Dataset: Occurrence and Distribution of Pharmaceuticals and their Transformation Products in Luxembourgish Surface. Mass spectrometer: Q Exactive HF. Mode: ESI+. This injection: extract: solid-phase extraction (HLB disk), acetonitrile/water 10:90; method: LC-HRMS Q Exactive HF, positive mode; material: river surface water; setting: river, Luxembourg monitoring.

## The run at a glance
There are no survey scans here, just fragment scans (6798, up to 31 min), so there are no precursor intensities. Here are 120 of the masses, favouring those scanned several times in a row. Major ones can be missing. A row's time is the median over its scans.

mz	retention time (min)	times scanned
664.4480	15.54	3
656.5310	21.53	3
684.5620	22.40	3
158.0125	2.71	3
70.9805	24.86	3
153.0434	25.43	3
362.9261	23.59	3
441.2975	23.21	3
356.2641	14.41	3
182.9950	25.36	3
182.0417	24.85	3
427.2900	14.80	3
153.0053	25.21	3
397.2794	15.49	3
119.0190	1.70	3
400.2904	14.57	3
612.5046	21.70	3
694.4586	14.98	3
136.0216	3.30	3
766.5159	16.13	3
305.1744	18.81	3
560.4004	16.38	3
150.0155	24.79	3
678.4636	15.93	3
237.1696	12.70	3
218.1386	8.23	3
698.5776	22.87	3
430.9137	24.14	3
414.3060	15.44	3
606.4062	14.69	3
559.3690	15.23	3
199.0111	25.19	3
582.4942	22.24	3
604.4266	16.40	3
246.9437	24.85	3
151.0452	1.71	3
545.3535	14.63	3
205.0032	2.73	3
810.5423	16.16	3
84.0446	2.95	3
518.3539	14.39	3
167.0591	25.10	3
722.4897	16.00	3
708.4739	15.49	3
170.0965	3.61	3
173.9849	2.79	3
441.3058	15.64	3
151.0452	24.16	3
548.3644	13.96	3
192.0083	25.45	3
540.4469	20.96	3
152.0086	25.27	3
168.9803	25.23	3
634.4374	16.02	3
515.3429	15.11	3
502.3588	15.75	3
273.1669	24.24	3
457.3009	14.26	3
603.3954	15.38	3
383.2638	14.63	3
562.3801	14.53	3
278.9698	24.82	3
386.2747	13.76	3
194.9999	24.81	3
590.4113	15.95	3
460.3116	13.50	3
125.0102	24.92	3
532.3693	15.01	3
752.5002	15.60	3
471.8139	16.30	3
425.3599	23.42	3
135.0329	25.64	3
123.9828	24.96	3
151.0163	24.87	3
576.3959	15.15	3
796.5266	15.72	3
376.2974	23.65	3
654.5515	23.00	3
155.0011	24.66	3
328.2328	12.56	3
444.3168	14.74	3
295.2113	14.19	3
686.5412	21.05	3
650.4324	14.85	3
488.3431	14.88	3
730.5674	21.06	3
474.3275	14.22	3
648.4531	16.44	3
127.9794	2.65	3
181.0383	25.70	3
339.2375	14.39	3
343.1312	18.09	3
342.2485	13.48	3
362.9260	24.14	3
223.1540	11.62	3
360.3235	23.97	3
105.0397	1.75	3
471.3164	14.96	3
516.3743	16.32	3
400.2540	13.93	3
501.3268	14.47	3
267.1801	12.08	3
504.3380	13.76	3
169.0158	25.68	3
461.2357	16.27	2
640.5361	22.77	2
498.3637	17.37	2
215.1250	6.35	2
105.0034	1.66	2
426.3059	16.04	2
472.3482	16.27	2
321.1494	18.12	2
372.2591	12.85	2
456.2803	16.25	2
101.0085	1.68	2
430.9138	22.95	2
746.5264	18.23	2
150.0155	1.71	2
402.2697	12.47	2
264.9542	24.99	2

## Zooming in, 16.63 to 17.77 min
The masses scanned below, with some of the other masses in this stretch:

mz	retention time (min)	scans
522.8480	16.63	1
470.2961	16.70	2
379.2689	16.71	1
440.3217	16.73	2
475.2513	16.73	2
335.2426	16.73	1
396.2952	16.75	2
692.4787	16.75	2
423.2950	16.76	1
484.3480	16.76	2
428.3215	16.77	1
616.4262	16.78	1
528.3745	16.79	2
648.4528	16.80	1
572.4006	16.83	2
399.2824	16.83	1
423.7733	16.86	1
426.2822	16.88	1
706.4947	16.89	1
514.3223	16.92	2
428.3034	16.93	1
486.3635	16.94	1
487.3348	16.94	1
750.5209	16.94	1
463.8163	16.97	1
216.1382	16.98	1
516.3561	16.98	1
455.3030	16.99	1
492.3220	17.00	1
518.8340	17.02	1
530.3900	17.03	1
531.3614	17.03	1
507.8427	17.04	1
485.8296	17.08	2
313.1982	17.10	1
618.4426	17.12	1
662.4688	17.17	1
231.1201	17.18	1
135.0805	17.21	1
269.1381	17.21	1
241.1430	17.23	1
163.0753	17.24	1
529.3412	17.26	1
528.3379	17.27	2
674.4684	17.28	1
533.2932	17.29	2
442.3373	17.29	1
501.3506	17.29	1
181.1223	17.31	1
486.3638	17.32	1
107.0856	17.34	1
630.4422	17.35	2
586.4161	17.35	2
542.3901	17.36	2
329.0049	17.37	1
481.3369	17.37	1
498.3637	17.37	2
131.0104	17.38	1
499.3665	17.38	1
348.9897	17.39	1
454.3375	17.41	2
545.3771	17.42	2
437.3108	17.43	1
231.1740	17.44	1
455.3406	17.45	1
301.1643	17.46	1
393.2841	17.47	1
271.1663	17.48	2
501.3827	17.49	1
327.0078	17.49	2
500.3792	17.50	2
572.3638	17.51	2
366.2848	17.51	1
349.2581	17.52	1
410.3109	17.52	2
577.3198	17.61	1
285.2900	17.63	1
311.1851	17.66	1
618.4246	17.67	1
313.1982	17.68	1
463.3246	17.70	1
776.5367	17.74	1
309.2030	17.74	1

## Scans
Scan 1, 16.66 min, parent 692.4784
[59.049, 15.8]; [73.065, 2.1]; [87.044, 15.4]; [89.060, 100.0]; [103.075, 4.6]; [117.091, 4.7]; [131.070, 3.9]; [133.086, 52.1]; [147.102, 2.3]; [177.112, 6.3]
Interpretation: Tentative composition C32H70NO14+. Class: Organooxygen compounds.
Peaks:
  59.049 = C3H7O+
  87.044 = C4H7O2+
  89.060 = C4H9O2+
  103.075 = C5H11O2+
  117.091 = C6H13O2+
  133.086 = C6H13O3+
  177.112 = C8H17O4+
Ranked candidates for C32H66O14 [M+NH4]+:
  CC(CO)OCC(C)OCC(C)OCC(C)OCC(C)OCC(C)OCCOCCOCCOCCOCCOCCOCCO (in silico), p=0.10
  not listed, p=0.90

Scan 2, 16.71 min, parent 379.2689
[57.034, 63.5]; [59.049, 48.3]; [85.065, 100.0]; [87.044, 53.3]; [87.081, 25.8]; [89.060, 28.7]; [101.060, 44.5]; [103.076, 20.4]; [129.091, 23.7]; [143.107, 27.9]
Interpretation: Tentative composition C19H39O7+. Another ion of the same compound would help confirm this.
Peaks:
  57.034 = C3H5O+
  59.049 = C3H7O+
  85.065 = C5H9O+
  87.044 = C4H7O2+
  87.081 = C5H11O+
  89.060 = C4H9O2+
  101.060 = C5H9O2+
  103.076 = C5H11O2+
  129.091 = C7H13O2+
  143.107 = C8H15O2+

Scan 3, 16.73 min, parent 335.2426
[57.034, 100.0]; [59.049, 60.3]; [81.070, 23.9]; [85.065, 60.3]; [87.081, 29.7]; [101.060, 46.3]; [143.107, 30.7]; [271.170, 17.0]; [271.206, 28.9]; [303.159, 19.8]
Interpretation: Low-mass fragments fit 143.107 C8H15O2+, 101.060 C5H9O2+, 87.081 C5H11O+, 85.065 C5H9O+, 81.070 C6H9+, 59.049 C3H7O+, 57.034 C3H5O+. Tentative formulas, best first: C17H35O6+, score 0.34.

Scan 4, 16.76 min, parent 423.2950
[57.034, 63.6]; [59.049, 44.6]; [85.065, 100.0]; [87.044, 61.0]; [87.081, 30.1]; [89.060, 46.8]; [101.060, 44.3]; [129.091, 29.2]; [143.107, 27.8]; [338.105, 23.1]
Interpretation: Tentative composition C21H43O8+. Another ion of the same compound would help confirm this.
Peaks:
  57.034 = C3H5O+
  59.049 = C3H7O+
  85.065 = C5H9O+
  87.044 = C4H7O2+
  87.081 = C5H11O+
  89.060 = C4H9O2+
  101.060 = C5H9O2+
  129.091 = C7H13O2+
  143.107 = C8H15O2+

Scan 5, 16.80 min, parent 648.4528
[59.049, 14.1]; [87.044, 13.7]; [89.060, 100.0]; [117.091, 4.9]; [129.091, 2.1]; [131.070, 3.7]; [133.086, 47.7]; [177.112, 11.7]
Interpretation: Likely formula C30H62O13 ([M+NH4]+, ion C30H66NO13+). Class: Organooxygen compounds.
Peaks:
  59.049 = C3H7O+
  87.044 = C4H7O2+
  89.060 = C4H9O2+
  117.091 = C6H13O2+
  133.086 = C6H13O3+
  177.112 = C8H17O4+
Ranked candidates for C30H62O13 [M+NH4]+:
  CC(CO)OCC(C)OCC(C)OCC(C)OCC(C)OCC(C)OCCOCCOCCOCCOCCOCCO (in silico), p=0.10
  CCCCCCOCCOCCOCCOCCOCCOCCOCCOCCOCCOCCOCCOCCO, p=0.03
  not listed, p=0.87

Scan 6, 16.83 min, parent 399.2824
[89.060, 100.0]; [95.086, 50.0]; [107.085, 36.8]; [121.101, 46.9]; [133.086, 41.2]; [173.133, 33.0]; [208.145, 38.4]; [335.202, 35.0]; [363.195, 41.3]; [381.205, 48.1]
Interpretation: Low-mass fragments fit 173.133 C13H17+, 121.101 C9H13+, 107.085 C8H11+, 95.086 C7H11+, 89.060 C4H9O2+. Possible markers: 89.060 (polyethylene glycol unit).

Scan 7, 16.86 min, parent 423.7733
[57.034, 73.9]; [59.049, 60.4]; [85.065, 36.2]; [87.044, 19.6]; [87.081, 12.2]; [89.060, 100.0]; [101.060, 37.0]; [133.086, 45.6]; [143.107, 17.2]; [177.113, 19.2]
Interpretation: Low-mass fragments fit 101.060 C5H9O2+, 89.060 C4H9O2+, 87.081 C5H11O+, 87.044 C4H7O2+, 85.065 C5H9O+, 59.049 C3H7O+, 57.034 C3H5O+. Possible markers: 89.060 (polyethylene glycol unit).

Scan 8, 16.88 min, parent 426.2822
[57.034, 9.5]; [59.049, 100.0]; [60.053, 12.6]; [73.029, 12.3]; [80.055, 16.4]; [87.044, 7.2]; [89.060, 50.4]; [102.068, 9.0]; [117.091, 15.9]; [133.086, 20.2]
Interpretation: Low-mass fragments fit 89.060 C4H9O2+, 87.044 C4H7O2+, 73.029 C3H5O2+, 59.049 C3H7O+, 57.034 C3H5O+. Possible markers: 89.060 (polyethylene glycol unit).

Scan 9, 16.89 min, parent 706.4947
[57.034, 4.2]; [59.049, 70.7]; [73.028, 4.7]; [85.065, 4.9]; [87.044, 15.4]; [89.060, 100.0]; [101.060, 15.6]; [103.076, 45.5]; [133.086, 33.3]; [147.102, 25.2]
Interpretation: Tentative composition C33H72NO14+.
Peaks:
  57.034 = C3H5O+
  59.049 = C3H7O+
  73.028 = C3H5O2+
  85.065 = C5H9O+
  87.044 = C4H7O2+
  89.060 = C4H9O2+
  101.060 = C5H9O2+
  103.076 = C5H11O2+
  133.086 = C6H13O3+
  147.102 = C7H15O3+
Ranked candidates for C33H68O14 [M+NH4]+:
  CCCCCCOCCOCCOCCOCCOCCOCCOCCOCCOCCOCCOCCOCCOCCOC (in silico), p=0.12
  not listed, p=0.88

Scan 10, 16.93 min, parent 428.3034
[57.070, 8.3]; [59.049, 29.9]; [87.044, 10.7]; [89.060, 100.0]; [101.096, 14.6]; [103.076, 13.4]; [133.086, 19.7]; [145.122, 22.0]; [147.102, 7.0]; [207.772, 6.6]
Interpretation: Low-mass fragments fit 103.076 C5H11O2+, 89.060 C4H9O2+, 87.044 C4H7O2+, 59.049 C3H7O+, 57.070 C4H9+. Possible markers: 89.060 (polyethylene glycol unit).

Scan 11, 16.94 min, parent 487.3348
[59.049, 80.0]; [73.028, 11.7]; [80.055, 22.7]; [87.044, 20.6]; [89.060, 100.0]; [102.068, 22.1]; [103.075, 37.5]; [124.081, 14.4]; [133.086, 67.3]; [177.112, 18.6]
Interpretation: Low-mass fragments fit 89.060 C4H9O2+, 87.044 C4H7O2+, 73.028 C3H5O2+, 59.049 C3H7O+. Possible markers: 89.060 (polyethylene glycol unit).

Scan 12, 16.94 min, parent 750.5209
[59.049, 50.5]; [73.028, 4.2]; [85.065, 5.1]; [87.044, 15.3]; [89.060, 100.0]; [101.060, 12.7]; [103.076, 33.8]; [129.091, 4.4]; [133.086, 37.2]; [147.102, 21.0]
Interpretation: Low-mass fragments fit 101.060 C5H9O2+, 89.060 C4H9O2+, 87.044 C4H7O2+, 59.049 C3H7O+. Possible markers: 89.060 (polyethylene glycol unit).

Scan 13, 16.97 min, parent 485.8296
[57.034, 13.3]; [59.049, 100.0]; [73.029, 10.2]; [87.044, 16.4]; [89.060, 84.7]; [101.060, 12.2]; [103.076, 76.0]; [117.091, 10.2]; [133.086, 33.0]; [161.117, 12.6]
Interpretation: Low-mass fragments fit 89.060 C4H9O2+, 87.044 C4H7O2+, 73.029 C3H5O2+, 59.049 C3H7O+, 57.034 C3H5O+. Possible markers: 89.060 (polyethylene glycol unit).

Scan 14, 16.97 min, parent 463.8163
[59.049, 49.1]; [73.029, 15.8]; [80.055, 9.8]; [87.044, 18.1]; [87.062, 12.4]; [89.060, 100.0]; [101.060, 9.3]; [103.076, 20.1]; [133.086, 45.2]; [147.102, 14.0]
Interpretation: Low-mass fragments fit 101.060 C5H9O2+, 89.060 C4H9O2+, 87.044 C4H7O2+, 73.029 C3H5O2+, 59.049 C3H7O+. Possible markers: 89.060 (polyethylene glycol unit).

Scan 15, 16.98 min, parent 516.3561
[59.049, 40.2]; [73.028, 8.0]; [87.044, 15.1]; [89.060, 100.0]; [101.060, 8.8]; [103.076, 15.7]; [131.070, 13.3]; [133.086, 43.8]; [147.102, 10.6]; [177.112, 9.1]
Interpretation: Tentative composition C24H54NO8S+. The call may need more than this one scan.
Peaks:
  59.049 = C3H7O+
  73.028 = C3H5O2+
  87.044 = C4H7O2+
  89.060 = C4H9O2+
  101.060 = C5H9O2+
  103.076 = C5H11O2+
  131.070 = C6H11O3+
  133.086 = C6H13O3+
  147.102 = C7H15O3+
  177.112 = C8H17O4+

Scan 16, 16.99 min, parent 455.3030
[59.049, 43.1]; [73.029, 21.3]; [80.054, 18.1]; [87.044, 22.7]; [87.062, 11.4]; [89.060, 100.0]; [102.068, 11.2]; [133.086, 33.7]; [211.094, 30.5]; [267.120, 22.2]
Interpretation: Low-mass fragments fit 89.060 C4H9O2+, 87.044 C4H7O2+, 73.029 C3H5O2+, 59.049 C3H7O+. Possible markers: 89.060 (polyethylene glycol unit).

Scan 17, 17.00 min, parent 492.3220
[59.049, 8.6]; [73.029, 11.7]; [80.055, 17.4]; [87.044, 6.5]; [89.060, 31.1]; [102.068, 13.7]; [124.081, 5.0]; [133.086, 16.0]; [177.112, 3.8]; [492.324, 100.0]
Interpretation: Low-mass fragments fit 133.086 C6H13O3+, 89.060 C4H9O2+, 87.044 C4H7O2+, 73.029 C3H5O2+, 59.049 C3H7O+. Possible markers: 133.086 (polyethylene glycol unit), 89.060 (polyethylene glycol unit).

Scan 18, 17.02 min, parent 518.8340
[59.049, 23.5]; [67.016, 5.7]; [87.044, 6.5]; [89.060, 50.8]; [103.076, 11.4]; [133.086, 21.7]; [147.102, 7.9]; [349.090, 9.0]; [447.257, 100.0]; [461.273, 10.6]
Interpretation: Low-mass fragments fit 89.060 C4H9O2+, 87.044 C4H7O2+, 59.049 C3H7O+. Possible markers: 89.060 (polyethylene glycol unit).

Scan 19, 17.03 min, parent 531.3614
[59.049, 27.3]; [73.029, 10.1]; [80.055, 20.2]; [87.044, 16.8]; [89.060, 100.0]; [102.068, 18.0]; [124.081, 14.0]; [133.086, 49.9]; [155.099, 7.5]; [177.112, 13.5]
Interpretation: Low-mass fragments fit 89.060 C4H9O2+, 87.044 C4H7O2+, 73.029 C3H5O2+, 59.049 C3H7O+. Possible markers: 89.060 (polyethylene glycol unit).

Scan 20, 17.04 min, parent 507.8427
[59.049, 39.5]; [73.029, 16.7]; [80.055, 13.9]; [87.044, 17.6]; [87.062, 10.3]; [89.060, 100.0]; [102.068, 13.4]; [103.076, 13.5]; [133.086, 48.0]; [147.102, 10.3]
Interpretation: Low-mass fragments fit 103.076 C5H11O2+, 89.060 C4H9O2+, 87.044 C4H7O2+, 73.029 C3H5O2+, 59.049 C3H7O+. Possible markers: 89.060 (polyethylene glycol unit).

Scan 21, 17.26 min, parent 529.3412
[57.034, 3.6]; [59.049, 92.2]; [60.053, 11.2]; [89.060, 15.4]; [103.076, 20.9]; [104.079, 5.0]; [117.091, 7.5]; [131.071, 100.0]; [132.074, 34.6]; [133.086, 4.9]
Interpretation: Likely formula C24H46O11 ([M+NH4]+, ion C24H50NO11+). What was isolated is the M+1 isotope of that ion.

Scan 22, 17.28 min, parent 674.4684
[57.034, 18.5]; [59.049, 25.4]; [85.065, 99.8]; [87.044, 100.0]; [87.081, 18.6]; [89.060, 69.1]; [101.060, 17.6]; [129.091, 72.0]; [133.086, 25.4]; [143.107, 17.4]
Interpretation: Low-mass fragments fit 101.060 C5H9O2+, 89.060 C4H9O2+, 87.081 C5H11O+, 87.044 C4H7O2+, 85.065 C5H9O+, 59.049 C3H7O+, 57.034 C3H5O+. Possible markers: 89.060 (polyethylene glycol unit). Tentative formulas, best first: C32H68NO13+, score 0.20.

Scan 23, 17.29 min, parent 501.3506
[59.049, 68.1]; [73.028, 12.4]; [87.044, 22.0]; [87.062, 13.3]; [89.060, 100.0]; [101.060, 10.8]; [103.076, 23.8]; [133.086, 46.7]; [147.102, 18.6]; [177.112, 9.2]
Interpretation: Low-mass fragments fit 133.086 C6H13O3+, 101.060 C5H9O2+, 89.060 C4H9O2+, 87.044 C4H7O2+, 73.028 C3H5O2+, 59.049 C3H7O+. Possible markers: 133.086 (polyethylene glycol unit), 89.060 (polyethylene glycol unit).

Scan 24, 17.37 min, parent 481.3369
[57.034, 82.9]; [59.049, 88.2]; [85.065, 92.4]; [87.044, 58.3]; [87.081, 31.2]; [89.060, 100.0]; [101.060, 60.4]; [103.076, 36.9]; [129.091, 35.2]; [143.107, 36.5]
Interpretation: Tentative formulas, best first: C24H49O9+, score 0.77. The first would be C24H48O9 as [M+H]+. Under C24H49O9+: assigned product ions: 143.107 C8H15O2+, 129.091 C7H13O2+, 103.076 C5H11O2+, 101.060 C5H9O2+, 89.060 C4H9O2+, 87.081 C5H11O+, 87.044 C4H7O2+, 85.065 C5H9O+, 59.049 C3H7O+, 57.034 C3H5O+.

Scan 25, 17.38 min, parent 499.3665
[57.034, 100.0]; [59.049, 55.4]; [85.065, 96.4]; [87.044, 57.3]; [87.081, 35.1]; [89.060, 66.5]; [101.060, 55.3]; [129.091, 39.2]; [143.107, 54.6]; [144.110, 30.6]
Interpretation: Low-mass fragments fit 89.060 C4H9O2+, 87.044 C4H7O2+, 59.049 C3H7O+, 57.034 C3H5O+. Possible markers: 89.060 (polyethylene glycol unit).

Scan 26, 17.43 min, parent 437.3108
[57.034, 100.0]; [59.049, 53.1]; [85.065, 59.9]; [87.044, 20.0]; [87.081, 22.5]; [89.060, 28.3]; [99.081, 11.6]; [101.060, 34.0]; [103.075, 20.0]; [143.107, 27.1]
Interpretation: Likely formula C22H44O8 ([M+H]+, ion C22H45O8+).
Peaks:
  57.034 = C3H5O+
  59.049 = C3H7O+
  85.065 = C5H9O+
  87.044 = C4H7O2+
  87.081 = C5H11O+
  89.060 = C4H9O2+
  99.081 = C6H11O+
  101.060 = C5H9O2+
  103.075 = C5H11O2+
  143.107 = C8H15O2+
Ranked candidates for C22H44O8 [M+H]+:
  CCC(=O)OCC(CCOCC(CCOC)COC)COCC(CCOC)COC, p=0.14
  CCCCCCOOCCOCCCOCOCCOCCCCOCC1CCO1, p=0.09
  CCC(=O)OC(C(CCOC)COC)C(CCOCC(CCOC)COC)COC, p=0.05
  not listed, p=0.72

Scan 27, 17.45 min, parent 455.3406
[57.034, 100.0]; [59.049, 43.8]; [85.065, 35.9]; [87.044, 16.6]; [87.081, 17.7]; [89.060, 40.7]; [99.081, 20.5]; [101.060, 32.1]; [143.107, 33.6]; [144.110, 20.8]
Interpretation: Likely formula C22H44O8 ([M+NH4]+, ion C22H48NO8+). What was isolated is the M+1 isotope of that ion.

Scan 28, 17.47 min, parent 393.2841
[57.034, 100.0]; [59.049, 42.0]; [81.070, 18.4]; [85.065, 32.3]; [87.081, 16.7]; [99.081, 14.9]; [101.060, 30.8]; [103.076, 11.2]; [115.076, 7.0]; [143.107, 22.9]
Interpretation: Tentative composition C20H41O7+.
Peaks:
  57.034 = C3H5O+
  59.049 = C3H7O+
  81.070 = C6H9+
  85.065 = C5H9O+
  87.081 = C5H11O+
  99.081 = C6H11O+
  101.060 = C5H9O2+
  103.076 = C5H11O2+
  115.076 = C6H11O2+
  143.107 = C8H15O2+
Ranked candidates for C20H40O7 [M+H]+:
  C=COCC(C)OCC(C)OCC(C)OCC(C)OCC(C)OCC(C)O, p=0.29
  C=COC(C)COC(C)COC(C)COC(C)COC(C)COC(C)CO, p=0.15
  CCC(C)C(=O)OCC(C)OCC(C)OCC(C)OCC(C)OCC(C)O, p=0.08
  not listed, p=0.48

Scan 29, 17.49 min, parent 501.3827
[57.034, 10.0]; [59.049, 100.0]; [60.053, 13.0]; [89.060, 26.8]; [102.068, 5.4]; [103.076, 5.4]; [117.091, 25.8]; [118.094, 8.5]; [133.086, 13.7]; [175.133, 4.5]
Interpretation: Tentatively PPG (8), CC(O)COC(C)COC(C)COC(C)COC(C)COC(C)COC(C)COC(C)CO (C24H50O9, [M+NH4]+). Class: Organooxygen compounds. What was isolated is the M+1 isotope of that ion.

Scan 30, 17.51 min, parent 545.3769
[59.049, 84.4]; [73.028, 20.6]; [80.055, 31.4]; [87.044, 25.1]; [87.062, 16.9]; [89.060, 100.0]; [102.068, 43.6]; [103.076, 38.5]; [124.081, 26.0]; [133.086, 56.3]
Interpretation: Low-mass fragments fit 89.060 C4H9O2+, 87.044 C4H7O2+, 73.028 C3H5O2+, 59.049 C3H7O+. Possible markers: 89.060 (polyethylene glycol unit).

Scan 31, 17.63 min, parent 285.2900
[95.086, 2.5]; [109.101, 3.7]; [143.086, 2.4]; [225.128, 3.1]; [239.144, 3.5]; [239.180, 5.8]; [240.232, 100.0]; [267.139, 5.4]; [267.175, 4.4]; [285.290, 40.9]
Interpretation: Likely N-[3-(Dimethylamino)propyl]dodecanamide, CCCCCCCCCCCC(=O)NCCCN(C)C or a close isomer (C17H36N2O, [M+H]+).
Peaks:
  240.232 = C15H30NO+ (C2H7N lost)
  285.290 = precursor

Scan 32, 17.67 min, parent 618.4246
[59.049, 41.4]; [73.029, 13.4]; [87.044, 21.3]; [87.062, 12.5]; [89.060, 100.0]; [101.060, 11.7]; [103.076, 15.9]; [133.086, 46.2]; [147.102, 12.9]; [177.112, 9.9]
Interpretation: Low-mass fragments fit 101.060 C5H9O2+, 89.060 C4H9O2+, 87.044 C4H7O2+, 73.029 C3H5O2+, 59.049 C3H7O+. Possible markers: 89.060 (polyethylene glycol unit).

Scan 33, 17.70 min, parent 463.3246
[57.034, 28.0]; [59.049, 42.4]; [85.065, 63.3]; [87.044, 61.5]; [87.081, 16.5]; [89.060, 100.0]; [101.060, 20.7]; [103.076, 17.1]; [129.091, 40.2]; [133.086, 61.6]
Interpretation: Low-mass fragments fit 103.076 C5H11O2+, 101.060 C5H9O2+, 89.060 C4H9O2+, 87.044 C4H7O2+, 85.065 C5H9O+, 59.049 C3H7O+, 57.034 C3H5O+. Possible markers: 89.060 (polyethylene glycol unit). Tentative formulas, best first: C24H47O8+, score 0.11.

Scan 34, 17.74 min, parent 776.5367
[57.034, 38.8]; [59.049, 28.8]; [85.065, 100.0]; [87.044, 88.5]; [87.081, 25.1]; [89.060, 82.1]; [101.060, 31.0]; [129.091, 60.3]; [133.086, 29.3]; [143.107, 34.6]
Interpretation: Low-mass fragments fit 101.060 C5H9O2+, 89.060 C4H9O2+, 87.081 C5H11O+, 87.044 C4H7O2+, 85.065 C5H9O+, 59.049 C3H7O+, 57.034 C3H5O+. Possible markers: 89.060 (polyethylene glycol unit).

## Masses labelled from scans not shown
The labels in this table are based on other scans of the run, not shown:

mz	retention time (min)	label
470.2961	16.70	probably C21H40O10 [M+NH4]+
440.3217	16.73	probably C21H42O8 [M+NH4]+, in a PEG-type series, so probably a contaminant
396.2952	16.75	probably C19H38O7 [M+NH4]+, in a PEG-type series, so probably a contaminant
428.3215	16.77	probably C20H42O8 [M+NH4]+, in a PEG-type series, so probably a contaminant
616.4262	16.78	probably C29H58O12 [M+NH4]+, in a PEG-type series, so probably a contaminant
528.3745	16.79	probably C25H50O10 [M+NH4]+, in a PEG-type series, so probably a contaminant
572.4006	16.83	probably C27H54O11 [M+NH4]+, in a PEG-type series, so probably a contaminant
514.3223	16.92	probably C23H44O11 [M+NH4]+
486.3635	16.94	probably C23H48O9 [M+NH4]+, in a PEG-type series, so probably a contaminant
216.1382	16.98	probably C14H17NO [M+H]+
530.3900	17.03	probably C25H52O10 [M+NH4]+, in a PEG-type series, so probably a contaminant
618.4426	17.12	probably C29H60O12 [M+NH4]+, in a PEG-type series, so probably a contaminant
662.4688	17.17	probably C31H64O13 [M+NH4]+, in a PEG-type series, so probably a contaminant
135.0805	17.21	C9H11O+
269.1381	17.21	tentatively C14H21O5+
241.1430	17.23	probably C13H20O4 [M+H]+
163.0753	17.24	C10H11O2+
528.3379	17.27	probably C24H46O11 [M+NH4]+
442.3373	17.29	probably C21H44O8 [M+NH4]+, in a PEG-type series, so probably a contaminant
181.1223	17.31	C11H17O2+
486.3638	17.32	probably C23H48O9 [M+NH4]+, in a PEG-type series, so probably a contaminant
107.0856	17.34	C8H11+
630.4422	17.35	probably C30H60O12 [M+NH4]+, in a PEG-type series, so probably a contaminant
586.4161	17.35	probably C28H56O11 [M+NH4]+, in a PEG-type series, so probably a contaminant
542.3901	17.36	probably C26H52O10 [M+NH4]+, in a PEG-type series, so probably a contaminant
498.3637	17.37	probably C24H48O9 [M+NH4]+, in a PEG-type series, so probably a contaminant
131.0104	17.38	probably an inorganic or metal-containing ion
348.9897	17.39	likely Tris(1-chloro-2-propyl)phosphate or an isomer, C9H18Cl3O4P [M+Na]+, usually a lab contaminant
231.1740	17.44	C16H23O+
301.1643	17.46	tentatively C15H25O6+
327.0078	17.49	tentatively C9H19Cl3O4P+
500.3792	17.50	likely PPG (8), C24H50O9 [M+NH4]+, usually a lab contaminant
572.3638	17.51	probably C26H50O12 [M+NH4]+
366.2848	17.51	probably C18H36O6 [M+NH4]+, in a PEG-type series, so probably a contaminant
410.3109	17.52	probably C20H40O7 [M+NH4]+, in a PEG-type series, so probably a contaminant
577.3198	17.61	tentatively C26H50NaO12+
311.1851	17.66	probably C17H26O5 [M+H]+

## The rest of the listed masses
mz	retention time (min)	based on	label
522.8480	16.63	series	probably an ethoxylated polymer, in a series with steps of C2H4O
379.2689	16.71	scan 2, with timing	probably [M+H]+ of the molecule that gives 396.2952 (C19H38O7), in a PEG-type series, so probably a contaminant
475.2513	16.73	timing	probably [M+Na]+ of the molecule that gives 470.2961 (C21H40O10)
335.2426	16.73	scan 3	unknown
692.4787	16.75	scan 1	tentatively C32H70NO14+, in a PEG-type series, so probably a contaminant
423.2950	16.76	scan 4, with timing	probably [M+H]+ of the molecule that gives 440.3217 (C21H42O8), in a PEG-type series, so probably a contaminant
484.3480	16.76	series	probably an ethoxylated polymer, in a series with steps of C2H4O
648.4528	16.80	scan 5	probably C30H62O13 [M+NH4]+, in a PEG-type series, so probably a contaminant
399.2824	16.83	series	probably an ethoxylated polymer, in a series with steps of C2H4O
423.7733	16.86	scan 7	unknown
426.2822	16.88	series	probably an ethoxylated polymer, in a series with steps of C2H4O
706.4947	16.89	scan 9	tentatively C33H72NO14+, in a PEG-type series, so probably a contaminant
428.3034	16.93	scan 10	unknown
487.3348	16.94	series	probably an ethoxylated polymer, in a series with steps of C2H4O
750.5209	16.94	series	probably an ethoxylated polymer, in a series with steps of C2H4O
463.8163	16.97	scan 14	unknown
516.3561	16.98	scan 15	tentatively C24H54NO8S+
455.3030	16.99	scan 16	unknown
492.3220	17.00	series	probably an ethoxylated polymer, in a series with steps of C2H4O
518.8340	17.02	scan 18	unknown
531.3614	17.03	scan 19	unknown
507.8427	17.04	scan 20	unknown
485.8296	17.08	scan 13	unknown
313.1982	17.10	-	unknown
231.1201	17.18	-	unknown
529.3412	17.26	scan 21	perhaps an isotope peak of C24H50NO11+
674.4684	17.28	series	probably an ethoxylated polymer, in a series with steps of C2H4O
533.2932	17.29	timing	probably [M+Na]+ of the molecule that gives 528.3379 (C24H46O11)
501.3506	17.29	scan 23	unknown
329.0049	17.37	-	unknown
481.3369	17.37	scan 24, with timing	probably [M+H]+ of the molecule that gives 498.3637 (C24H48O9), in a PEG-type series, so probably a contaminant
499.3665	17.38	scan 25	unknown
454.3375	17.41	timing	probably [M+NH4]+ of the molecule that gives 437.3108 (C22H44O8)
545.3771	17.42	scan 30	unknown
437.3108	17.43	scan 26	probably C22H44O8 [M+H]+
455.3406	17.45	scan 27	perhaps an isotope peak of C22H48NO8+
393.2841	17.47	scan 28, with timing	probably [M+H]+ of the molecule that gives 410.3109 (C20H40O7), in a PEG-type series, so probably a contaminant
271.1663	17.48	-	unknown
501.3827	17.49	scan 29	perhaps an isotope peak of C24H54NO9+
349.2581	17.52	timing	probably [M+H]+ of the molecule that gives 366.2848 (C18H36O6), in a PEG-type series, so probably a contaminant
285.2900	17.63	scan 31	likely N-[3-(Dimethylamino)propyl]dodecanamide or an isomer, C17H36N2O [M+H]+, usually a lab contaminant
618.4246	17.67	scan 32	unknown
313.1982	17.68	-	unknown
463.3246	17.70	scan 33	unknown
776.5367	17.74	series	probably an ethoxylated polymer, in a series with steps of C2H4O
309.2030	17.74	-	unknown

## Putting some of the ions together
- At 16.70 min, 2 masses probably come from one molecule, C21H40O10: 470.2961 [M+NH4]+ and 475.2513 [M+Na]+.
- At 16.73 min, 2 masses probably come from one molecule, C21H42O8, in a PEG-type series, so probably a contaminant: 440.3217 [M+NH4]+ and 423.2950 [M+H]+.
- At 16.75 min, 2 masses probably come from one molecule, C19H38O7, in a PEG-type series, so probably a contaminant: 396.2952 [M+NH4]+ and 379.2689 [M+H]+.
- At 17.27 min, 2 masses probably come from one molecule, C24H46O11: 528.3379 [M+NH4]+ and 533.2932 [M+Na]+.
- At 17.37 min, 2 masses probably come from one molecule, C24H48O9, in a PEG-type series, so probably a contaminant: 498.3637 [M+NH4]+ and 481.3369 [M+H]+.
- At 17.43 min, 2 masses probably come from one molecule, C22H44O8: 437.3108 [M+H]+ and 454.3375 [M+NH4]+.
- At 17.51 min, 2 masses probably come from one molecule, C18H36O6, in a PEG-type series, so probably a contaminant: 366.2848 [M+NH4]+ and 349.2581 [M+H]+.
- At 17.52 min, 2 masses probably come from one molecule, C20H40O7, in a PEG-type series, so probably a contaminant: 410.3109 [M+NH4]+ and 393.2841 [M+H]+.